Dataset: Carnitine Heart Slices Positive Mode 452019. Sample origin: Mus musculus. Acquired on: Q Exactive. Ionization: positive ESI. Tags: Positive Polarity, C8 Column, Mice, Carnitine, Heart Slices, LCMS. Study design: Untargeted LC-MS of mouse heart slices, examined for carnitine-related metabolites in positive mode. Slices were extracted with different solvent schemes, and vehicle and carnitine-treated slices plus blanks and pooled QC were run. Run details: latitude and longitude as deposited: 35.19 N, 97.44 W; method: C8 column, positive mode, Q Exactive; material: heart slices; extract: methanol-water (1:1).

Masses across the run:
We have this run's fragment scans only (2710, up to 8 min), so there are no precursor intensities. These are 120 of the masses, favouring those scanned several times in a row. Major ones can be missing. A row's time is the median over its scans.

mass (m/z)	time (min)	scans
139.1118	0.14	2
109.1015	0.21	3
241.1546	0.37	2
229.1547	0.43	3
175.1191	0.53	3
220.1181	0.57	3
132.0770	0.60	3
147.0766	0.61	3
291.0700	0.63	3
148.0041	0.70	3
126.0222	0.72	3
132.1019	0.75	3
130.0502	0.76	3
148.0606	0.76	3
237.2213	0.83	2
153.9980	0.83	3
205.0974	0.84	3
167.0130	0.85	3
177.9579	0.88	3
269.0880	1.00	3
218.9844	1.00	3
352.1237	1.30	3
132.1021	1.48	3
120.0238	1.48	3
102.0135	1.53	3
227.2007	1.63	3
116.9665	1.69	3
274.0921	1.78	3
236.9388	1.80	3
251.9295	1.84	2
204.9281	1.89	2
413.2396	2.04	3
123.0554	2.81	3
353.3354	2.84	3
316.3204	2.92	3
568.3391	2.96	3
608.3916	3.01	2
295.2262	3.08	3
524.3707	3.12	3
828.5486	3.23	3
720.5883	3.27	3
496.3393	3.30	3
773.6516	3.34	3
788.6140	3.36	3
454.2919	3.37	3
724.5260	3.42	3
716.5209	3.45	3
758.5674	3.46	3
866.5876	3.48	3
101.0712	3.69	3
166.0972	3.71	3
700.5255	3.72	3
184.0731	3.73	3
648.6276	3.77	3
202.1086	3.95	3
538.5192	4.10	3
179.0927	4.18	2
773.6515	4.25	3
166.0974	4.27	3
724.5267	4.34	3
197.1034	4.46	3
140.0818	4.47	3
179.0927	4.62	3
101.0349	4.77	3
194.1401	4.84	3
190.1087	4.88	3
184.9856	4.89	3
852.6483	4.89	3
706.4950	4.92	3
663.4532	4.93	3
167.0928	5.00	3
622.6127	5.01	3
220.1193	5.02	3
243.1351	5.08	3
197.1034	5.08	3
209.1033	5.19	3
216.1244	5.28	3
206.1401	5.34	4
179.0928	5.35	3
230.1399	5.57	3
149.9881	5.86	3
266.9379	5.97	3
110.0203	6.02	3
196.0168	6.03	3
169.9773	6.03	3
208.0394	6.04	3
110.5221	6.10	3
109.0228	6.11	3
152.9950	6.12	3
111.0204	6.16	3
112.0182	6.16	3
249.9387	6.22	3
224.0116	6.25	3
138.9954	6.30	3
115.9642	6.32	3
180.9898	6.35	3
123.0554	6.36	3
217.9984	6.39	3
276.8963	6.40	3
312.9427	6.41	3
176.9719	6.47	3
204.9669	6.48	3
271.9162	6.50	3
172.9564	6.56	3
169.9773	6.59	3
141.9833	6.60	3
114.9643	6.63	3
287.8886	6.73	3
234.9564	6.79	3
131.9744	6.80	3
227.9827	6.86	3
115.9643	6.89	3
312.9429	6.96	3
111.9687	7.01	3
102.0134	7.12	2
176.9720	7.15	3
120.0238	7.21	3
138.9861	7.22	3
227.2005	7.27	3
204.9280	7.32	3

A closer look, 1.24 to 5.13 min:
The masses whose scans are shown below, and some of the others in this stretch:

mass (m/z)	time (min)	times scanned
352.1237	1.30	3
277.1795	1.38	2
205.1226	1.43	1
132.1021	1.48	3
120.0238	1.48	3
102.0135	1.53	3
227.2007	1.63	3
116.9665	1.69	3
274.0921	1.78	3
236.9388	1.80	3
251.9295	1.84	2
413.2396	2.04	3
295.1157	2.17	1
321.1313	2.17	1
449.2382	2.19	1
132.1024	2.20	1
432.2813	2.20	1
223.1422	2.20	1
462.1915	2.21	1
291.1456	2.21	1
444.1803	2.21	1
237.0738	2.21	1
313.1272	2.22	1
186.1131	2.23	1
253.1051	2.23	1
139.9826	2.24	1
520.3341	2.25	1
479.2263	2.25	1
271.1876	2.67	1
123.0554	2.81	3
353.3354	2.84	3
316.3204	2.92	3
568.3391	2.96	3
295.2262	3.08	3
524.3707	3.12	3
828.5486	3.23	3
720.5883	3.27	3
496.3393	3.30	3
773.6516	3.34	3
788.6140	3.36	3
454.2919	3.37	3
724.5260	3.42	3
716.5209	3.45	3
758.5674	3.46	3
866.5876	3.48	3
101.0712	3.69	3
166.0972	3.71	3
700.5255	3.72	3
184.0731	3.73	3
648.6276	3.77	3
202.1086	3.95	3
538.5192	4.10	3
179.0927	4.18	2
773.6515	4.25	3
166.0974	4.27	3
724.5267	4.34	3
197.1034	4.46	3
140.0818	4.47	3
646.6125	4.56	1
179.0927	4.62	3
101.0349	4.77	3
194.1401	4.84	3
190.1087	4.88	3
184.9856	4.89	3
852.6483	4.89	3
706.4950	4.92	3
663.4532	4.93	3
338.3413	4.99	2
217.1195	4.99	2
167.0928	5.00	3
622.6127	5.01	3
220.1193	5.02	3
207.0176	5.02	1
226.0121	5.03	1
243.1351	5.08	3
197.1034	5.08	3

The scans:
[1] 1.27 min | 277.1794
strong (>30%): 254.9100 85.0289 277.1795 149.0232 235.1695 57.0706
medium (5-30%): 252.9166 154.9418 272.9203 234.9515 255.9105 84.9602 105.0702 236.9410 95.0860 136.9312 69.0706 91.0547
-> The ion is C17H25O3+.
Peak assignments:
- m/z 57.0706 C4H9+
- m/z 69.0706 C5H9+
- m/z 85.0289 C4H5O2+
- m/z 91.0547 C7H7+
- m/z 95.0860 C7H11+
- m/z 105.0702 C8H9+
- m/z 149.0232 C8H5O3+
- m/z 235.1695 C15H23O2+
- m/z 277.1795 precursor

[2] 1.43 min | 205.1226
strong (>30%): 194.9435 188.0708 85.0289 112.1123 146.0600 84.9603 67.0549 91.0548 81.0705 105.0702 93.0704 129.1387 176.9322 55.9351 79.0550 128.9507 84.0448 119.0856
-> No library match. No formula scored well. Low-mass fragments fit 129.1387 C7H17N2+, 119.0856 C9H11+, 112.1123 C7H14N+, 105.0702 C8H9+, 93.0704 C7H9+, 91.0548 C7H7+, 85.0289 C4H5O2+, 81.0705 C6H9+, 79.0550 C6H7+, 67.0549 C5H7+. Possible markers: 91.0548 (benzyl or tropylium).

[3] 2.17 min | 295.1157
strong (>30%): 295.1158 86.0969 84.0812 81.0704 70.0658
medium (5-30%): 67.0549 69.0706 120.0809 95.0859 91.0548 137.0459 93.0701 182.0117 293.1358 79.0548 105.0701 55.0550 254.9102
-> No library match. No formula scored well. Low-mass fragments fit 120.0809 C8H10N+, 105.0701 C8H9+, 95.0859 C7H11+, 93.0701 C7H9+, 91.0548 C7H7+, 86.0969 C5H12N+, 84.0812 C5H10N+, 81.0704 C6H9+, 79.0548 C6H7+, 70.0658 C4H8N+, 69.0706 C5H9+, 67.0549 C5H7+, 55.0550 C4H7+. Possible markers: 120.0809 (phenylalanine immonium), 91.0548 (benzyl or tropylium), 84.0812 (lysine or pipecolate immonium).

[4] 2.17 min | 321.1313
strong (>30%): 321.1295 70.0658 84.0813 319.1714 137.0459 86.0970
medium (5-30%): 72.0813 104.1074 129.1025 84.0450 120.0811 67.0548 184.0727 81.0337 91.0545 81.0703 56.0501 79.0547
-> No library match. No formula scored well. Low-mass fragments fit 129.1025 C6H13N2O+, 120.0811 C8H10N+, 104.1074 C5H14NO+, 91.0545 C7H7+, 86.0970 C5H12N+, 84.0813 C5H10N+, 84.0450 C4H6NO+, 81.0703 C6H9+, 81.0337 C5H5O+, 79.0547 C6H7+, 72.0813 C4H10N+, 70.0658 C4H8N+, 67.0548 C5H7+, 56.0501 C3H6N+. Possible markers: 120.0811 (phenylalanine immonium), 104.1074 (choline), 91.0545 (benzyl or tropylium).

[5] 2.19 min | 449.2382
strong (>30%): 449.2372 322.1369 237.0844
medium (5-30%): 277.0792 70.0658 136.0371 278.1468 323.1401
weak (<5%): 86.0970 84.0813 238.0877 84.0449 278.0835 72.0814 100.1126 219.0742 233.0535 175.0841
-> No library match. No formula scored well. Low-mass fragments fit 100.1126 C6H14N+, 86.0970 C5H12N+, 84.0813 C5H10N+, 84.0449 C4H6NO+, 72.0814 C4H10N+, 70.0658 C4H8N+. Possible markers: 70.0658 (proline immonium).

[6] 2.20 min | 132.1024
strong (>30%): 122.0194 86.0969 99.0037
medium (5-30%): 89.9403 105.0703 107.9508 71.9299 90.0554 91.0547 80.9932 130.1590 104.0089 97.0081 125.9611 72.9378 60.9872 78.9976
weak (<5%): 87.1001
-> Ion C6H14NO2+, likely [M+H]+ of C6H13NO2; structure open. Some main peaks are unassigned, so the spectrum may be mixed.

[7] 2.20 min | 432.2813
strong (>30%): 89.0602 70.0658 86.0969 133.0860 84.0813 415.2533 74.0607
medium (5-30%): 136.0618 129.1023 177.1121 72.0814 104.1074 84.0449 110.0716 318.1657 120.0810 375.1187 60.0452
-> Tentative composition C18H42NO10+. Class: Organooxygen compounds. This scan alone may not settle the call.
Peak assignments:
- m/z 89.0602 C4H9O2+
- m/z 133.0860 C6H13O3+
- m/z 177.1121 C8H17O4+
- m/z 415.2533 C18H39O10+

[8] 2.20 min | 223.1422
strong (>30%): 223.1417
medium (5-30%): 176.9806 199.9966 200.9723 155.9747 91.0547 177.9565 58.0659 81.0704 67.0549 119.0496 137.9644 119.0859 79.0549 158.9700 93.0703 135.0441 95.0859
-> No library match. No formula scored well. Low-mass fragments fit 95.0859 C7H11+, 81.0704 C6H9+, 67.0549 C5H7+, 58.0659 C3H8N+.

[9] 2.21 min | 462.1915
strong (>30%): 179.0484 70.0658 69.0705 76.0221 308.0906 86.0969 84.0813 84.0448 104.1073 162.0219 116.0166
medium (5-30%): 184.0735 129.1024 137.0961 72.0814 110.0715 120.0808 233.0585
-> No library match. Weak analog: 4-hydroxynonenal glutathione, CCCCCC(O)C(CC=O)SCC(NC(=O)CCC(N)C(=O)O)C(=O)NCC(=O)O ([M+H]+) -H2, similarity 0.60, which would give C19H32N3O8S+. No formula scored well. Low-mass fragments fit 120.0808 C8H10N+, 110.0715 C5H8N3+, 104.1073 C5H14NO+, 86.0969 C5H12N+, 84.0813 C5H10N+, 84.0448 C4H6NO+, 72.0814 C4H10N+, 70.0658 C4H8N+, 69.0705 C5H9+. Possible markers: 120.0808 (phenylalanine immonium), 110.0715 (histidine immonium), 104.1073 (choline).

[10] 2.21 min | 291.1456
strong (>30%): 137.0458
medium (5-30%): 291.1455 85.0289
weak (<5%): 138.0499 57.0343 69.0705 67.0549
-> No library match. Candidate ion formulas, none certain: C14H19N4O3+, score 0.33. Low-mass fragments fit 85.0289 C4H5O2+.

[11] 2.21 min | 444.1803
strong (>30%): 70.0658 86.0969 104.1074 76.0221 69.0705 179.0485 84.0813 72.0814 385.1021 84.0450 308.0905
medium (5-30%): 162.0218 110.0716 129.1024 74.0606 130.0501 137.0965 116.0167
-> Ion C19H30N3O7S+, likely [M+H]+ of C19H29N3O7S; structure open.
Peak assignments:
- m/z 69.0705 C5H9+
- m/z 70.0658 C4H8N+
- m/z 72.0814 C4H10N+
- m/z 74.0606 C3H8NO+
- m/z 76.0221 C2H6NS+
- m/z 84.0450 C4H6NO+
- m/z 84.0813 C5H10N+
- m/z 86.0969 C5H12N+
- m/z 104.1074 C5H14NO+
- m/z 110.0716 C5H8N3+
- m/z 116.0167 C4H6NOS+
- m/z 129.1024 C6H13N2O+
- m/z 130.0501 C5H8NO3+
- m/z 137.0965 C9H13O+
- m/z 179.0485 C5H11N2O3S+
- m/z 308.0905 C15H16O7+•
Ranked candidates for C19H29N3O7S [M+H]+:
- CCCCC=CC=CC(=O)NC(CCC(=O)NC(CS)C(=O)NCC(=O)O)C(=O)O (in silico), p=0.20
- not listed, p=0.80

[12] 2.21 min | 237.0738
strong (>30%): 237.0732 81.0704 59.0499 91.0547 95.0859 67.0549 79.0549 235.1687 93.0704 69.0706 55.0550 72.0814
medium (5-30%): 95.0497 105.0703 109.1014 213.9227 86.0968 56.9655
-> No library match. No formula scored well. Low-mass fragments fit 109.1014 C8H13+, 105.0703 C8H9+, 95.0859 C7H11+, 95.0497 C6H7O+, 93.0704 C7H9+, 91.0547 C7H7+, 86.0968 C5H12N+, 81.0704 C6H9+, 79.0549 C6H7+, 72.0814 C4H10N+, 69.0706 C5H9+, 67.0549 C5H7+, 59.0499 C3H7O+, 55.0550 C4H7+. Possible markers: 91.0547 (benzyl or tropylium), 86.0968 (leucine or isoleucine immonium).

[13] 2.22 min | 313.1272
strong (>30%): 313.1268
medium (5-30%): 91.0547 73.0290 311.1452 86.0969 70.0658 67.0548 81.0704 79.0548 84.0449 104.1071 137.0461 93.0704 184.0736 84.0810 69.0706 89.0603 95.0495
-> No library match. No formula scored well. Low-mass fragments fit 137.0461 C5H5N4O+, 104.1071 C5H14NO+, 95.0495 C6H7O+, 93.0704 C7H9+, 91.0547 C7H7+, 89.0603 C4H9O2+, 86.0969 C5H12N+, 84.0810 C5H10N+, 84.0449 C4H6NO+, 81.0704 C6H9+, 79.0548 C6H7+, 73.0290 C3H5O2+, 70.0658 C4H8N+, 69.0706 C5H9+, 67.0548 C5H7+. Possible markers: 104.1071 (choline), 91.0547 (benzyl or tropylium), 89.0603 (polyethylene glycol unit).

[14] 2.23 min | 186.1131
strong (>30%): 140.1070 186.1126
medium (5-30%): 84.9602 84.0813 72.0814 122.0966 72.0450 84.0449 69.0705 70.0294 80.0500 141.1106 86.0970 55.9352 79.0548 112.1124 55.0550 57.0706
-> Ion C9H16NO3+, likely [M+H]+ of C9H15NO3; structure open.
Peak assignments:
- m/z 55.0550 C4H7+
- m/z 57.0706 C4H9+
- m/z 69.0705 C5H9+
- m/z 70.0294 C3H4NO+
- m/z 72.0450 C3H6NO+
- m/z 72.0814 C4H10N+
- m/z 79.0548 C6H7+
- m/z 80.0500 C5H6N+
- m/z 84.0449 C4H6NO+
- m/z 84.0813 C5H10N+
- m/z 86.0970 C5H12N+
- m/z 112.1124 C7H14N+
- m/z 122.0966 C8H12N+
- m/z 140.1070 C8H14NO+
- m/z 186.1126 precursor

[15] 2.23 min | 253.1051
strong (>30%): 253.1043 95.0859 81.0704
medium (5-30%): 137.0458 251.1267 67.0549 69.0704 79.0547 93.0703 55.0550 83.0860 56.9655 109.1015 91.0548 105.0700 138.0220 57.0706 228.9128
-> Tentative composition C11H18NaO5+. The call may need more than this one scan.
Peak assignments:
- m/z 55.0550 C4H7+
- m/z 57.0706 C4H9+
- m/z 67.0549 C5H7+
- m/z 69.0704 C5H9+
- m/z 79.0547 C6H7+
- m/z 81.0704 C6H9+
- m/z 83.0860 C6H11+
- m/z 91.0548 C7H7+
- m/z 93.0703 C7H9+
- m/z 95.0859 C7H11+
- m/z 105.0700 C8H9+
- m/z 109.1015 C8H13+
- m/z 137.0458 C4H9O5+
- m/z 253.1043 precursor

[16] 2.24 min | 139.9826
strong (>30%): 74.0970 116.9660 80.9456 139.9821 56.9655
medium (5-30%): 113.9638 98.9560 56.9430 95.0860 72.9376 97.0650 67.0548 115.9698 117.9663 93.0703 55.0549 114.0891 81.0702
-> Reads as inorganic or metal-containing ion.

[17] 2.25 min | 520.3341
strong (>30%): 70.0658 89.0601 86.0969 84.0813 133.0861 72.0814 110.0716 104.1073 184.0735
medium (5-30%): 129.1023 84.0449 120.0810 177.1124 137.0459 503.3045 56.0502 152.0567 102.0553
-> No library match. Candidate ion formulas, none certain: C23H46N5O8+, score 0.45. Low-mass fragments fit 120.0810 C8H10N+, 110.0716 C5H8N3+, 104.1073 C5H14NO+, 102.0553 C4H8NO2+, 89.0601 C4H9O2+, 86.0969 C5H12N+, 84.0813 C5H10N+, 84.0449 C4H6NO+, 72.0814 C4H10N+, 70.0658 C4H8N+, 56.0502 C3H6N+. Possible markers: 120.0810 (phenylalanine immonium), 110.0716 (histidine immonium), 104.1073 (choline).

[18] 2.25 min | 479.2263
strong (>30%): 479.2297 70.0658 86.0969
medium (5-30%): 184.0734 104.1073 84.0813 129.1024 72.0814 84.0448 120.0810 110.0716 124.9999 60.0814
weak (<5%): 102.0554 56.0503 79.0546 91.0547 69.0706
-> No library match. No formula scored well. Low-mass fragments fit 120.0810 C8H10N+, 110.0716 C5H8N3+, 104.1073 C5H14NO+, 102.0554 C4H8NO2+, 91.0547 C7H7+, 86.0969 C5H12N+, 84.0813 C5H10N+, 84.0448 C4H6NO+, 79.0546 C6H7+, 72.0814 C4H10N+, 70.0658 C4H8N+, 69.0706 C5H9+, 60.0814 C3H10N+, 56.0503 C3H6N+. Possible markers: 120.0810 (phenylalanine immonium), 110.0716 (histidine immonium), 104.1073 (choline).

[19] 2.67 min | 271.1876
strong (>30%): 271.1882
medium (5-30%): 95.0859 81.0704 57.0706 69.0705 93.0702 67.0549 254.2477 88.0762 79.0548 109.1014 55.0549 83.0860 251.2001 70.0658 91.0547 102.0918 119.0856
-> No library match. No formula scored well. Low-mass fragments fit 70.0658 C4H8N+, 69.0705 C5H9+, 67.0549 C5H7+, 57.0706 C4H9+, 55.0549 C4H7+. Possible markers: 70.0658 (proline immonium).

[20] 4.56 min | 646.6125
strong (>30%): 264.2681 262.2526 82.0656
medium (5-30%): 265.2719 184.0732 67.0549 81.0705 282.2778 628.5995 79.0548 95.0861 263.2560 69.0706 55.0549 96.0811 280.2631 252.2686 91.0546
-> The ion is C42H80NO3+.

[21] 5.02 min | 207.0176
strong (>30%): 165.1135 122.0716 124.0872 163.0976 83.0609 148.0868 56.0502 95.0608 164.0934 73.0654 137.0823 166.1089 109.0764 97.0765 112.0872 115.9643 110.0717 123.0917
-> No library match. No formula scored well. Low-mass fragments fit 95.0608 C5H7N2+, 83.0609 C4H7N2+, 56.0502 C3H6N+.

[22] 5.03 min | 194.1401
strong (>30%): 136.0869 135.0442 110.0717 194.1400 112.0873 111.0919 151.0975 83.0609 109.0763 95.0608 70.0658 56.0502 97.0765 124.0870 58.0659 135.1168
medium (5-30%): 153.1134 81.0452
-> Tentative composition C9H16N5+.
Peak assignments:
- m/z 56.0502 C3H6N+
- m/z 58.0659 C3H8N+
- m/z 70.0658 C4H8N+
- m/z 81.0452 C4H5N2+
- m/z 83.0609 C4H7N2+
- m/z 95.0608 C5H7N2+
- m/z 97.0765 C5H9N2+
- m/z 109.0763 C6H9N2+
- m/z 110.0717 C5H8N3+
- m/z 111.0919 C6H11N2+
- m/z 112.0873 C5H10N3+
- m/z 124.0870 C6H10N3+
- m/z 136.0869 C7H10N3+
- m/z 151.0975 C7H11N4+
- m/z 153.1134 C7H13N4+
- m/z 194.1400 precursor

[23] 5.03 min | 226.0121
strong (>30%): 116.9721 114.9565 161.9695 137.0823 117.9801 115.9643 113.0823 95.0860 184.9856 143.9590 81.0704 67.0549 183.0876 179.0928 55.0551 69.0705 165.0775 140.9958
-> Reads as inorganic or metal-containing ion. This scan alone may not settle the call.

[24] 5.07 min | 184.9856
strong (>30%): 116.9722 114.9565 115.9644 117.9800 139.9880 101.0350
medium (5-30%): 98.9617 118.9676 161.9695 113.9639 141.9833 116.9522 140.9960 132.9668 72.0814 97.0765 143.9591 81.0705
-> Reads as inorganic or metal-containing ion.

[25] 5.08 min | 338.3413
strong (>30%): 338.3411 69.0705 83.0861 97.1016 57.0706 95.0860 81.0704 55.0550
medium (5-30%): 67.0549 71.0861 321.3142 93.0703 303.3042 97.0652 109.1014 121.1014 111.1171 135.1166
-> Ion C22H44NO+, likely [M+H]+ of C22H43NO; structure open. Class: Fatty Acyls.
Peak assignments:
- m/z 55.0550 C4H7+
- m/z 57.0706 C4H9+
- m/z 67.0549 C5H7+
- m/z 69.0705 C5H9+
- m/z 71.0861 C5H11+
- m/z 81.0704 C6H9+
- m/z 83.0861 C6H11+
- m/z 93.0703 C7H9+
- m/z 95.0860 C7H11+
- m/z 97.0652 C6H9O+
- m/z 97.1016 C7H13+
- m/z 109.1014 C8H13+
- m/z 111.1171 C8H15+
- m/z 121.1014 C9H13+
- m/z 135.1166 C10H15+
- m/z 303.3042 C22H39+
- m/z 338.3411 precursor

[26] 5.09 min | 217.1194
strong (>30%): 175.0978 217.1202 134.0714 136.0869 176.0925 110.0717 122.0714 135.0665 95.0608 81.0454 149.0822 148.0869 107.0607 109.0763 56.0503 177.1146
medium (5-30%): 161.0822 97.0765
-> Tentative composition C10H13N6+. This scan alone may not settle the call.
Peak assignments:
- m/z 56.0503 C3H6N+
- m/z 81.0454 C4H5N2+
- m/z 95.0608 C5H7N2+
- m/z 97.0765 C5H9N2+
- m/z 107.0607 C6H7N2+
- m/z 109.0763 C6H9N2+
- m/z 110.0717 C5H8N3+
- m/z 122.0714 C6H8N3+
- m/z 134.0714 C7H8N3+
- m/z 135.0665 C6H7N4+
- m/z 136.0869 C7H10N3+
- m/z 148.0869 C8H10N3+
- m/z 149.0822 C7H9N4+
- m/z 161.0822 C8H9N4+
- m/z 175.0978 C9H11N4+
- m/z 217.1202 precursor

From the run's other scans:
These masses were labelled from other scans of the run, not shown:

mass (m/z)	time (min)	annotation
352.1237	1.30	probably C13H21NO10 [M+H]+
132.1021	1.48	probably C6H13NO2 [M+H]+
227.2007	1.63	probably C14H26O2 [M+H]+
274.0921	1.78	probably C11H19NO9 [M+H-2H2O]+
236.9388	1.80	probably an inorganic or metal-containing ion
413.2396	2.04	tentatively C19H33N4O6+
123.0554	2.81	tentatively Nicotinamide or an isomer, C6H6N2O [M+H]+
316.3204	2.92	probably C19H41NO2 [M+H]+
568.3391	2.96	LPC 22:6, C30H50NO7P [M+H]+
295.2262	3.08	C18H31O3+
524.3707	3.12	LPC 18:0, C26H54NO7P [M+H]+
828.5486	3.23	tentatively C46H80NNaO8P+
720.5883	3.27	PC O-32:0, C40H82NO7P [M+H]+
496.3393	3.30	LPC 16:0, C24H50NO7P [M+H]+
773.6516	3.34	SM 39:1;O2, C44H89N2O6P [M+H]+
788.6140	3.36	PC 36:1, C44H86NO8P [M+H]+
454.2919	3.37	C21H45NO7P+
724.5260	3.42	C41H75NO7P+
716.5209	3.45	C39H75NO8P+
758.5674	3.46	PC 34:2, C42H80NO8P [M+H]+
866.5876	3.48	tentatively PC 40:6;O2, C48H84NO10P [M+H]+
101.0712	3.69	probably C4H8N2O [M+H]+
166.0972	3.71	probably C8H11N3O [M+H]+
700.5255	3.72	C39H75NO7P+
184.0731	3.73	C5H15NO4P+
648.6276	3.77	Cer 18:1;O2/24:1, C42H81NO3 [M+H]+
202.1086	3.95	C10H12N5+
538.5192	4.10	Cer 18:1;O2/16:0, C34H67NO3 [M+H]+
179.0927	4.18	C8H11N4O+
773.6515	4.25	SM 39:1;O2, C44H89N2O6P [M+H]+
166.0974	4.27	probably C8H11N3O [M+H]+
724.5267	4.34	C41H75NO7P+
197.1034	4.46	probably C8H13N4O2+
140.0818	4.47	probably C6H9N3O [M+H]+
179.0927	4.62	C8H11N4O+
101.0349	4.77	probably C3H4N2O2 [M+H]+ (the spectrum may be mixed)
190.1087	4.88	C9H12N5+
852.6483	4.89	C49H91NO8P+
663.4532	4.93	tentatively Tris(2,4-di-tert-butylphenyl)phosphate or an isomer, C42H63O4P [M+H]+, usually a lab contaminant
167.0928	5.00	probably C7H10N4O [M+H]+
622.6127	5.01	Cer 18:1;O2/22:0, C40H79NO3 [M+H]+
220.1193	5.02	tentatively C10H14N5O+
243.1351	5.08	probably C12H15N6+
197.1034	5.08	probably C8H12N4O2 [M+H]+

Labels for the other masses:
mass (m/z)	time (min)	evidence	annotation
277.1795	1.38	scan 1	C17H25O3+
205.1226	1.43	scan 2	unknown
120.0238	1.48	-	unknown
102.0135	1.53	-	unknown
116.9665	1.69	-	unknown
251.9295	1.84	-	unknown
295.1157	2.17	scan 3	unknown
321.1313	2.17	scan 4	unknown
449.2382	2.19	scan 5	unknown
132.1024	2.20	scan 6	probably C6H13NO2 [M+H]+ (the spectrum may be mixed)
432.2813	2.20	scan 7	tentatively C18H42NO10+
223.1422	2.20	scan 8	unknown
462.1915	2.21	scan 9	unknown
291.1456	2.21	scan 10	unknown
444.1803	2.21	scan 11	probably C19H29N3O7S [M+H]+
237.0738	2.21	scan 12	unknown
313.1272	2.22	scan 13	unknown
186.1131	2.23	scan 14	probably C9H15NO3 [M+H]+
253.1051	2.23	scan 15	tentatively C11H18NaO5+
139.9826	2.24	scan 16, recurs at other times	probably an inorganic or metal-containing ion (perhaps background, or a peak's tail)
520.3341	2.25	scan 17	unknown
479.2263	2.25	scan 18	unknown
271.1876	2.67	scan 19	unknown
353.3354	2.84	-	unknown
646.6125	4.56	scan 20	probably C42H80NO3+
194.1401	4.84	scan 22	tentatively C9H16N5+
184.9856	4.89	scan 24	probably an inorganic or metal-containing ion
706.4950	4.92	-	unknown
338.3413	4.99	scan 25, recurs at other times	probably C22H43NO [M+H]+ (perhaps background, or a peak's tail)
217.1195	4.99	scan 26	tentatively C10H13N6+
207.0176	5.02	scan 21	unknown
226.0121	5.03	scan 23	probably an inorganic or metal-containing ion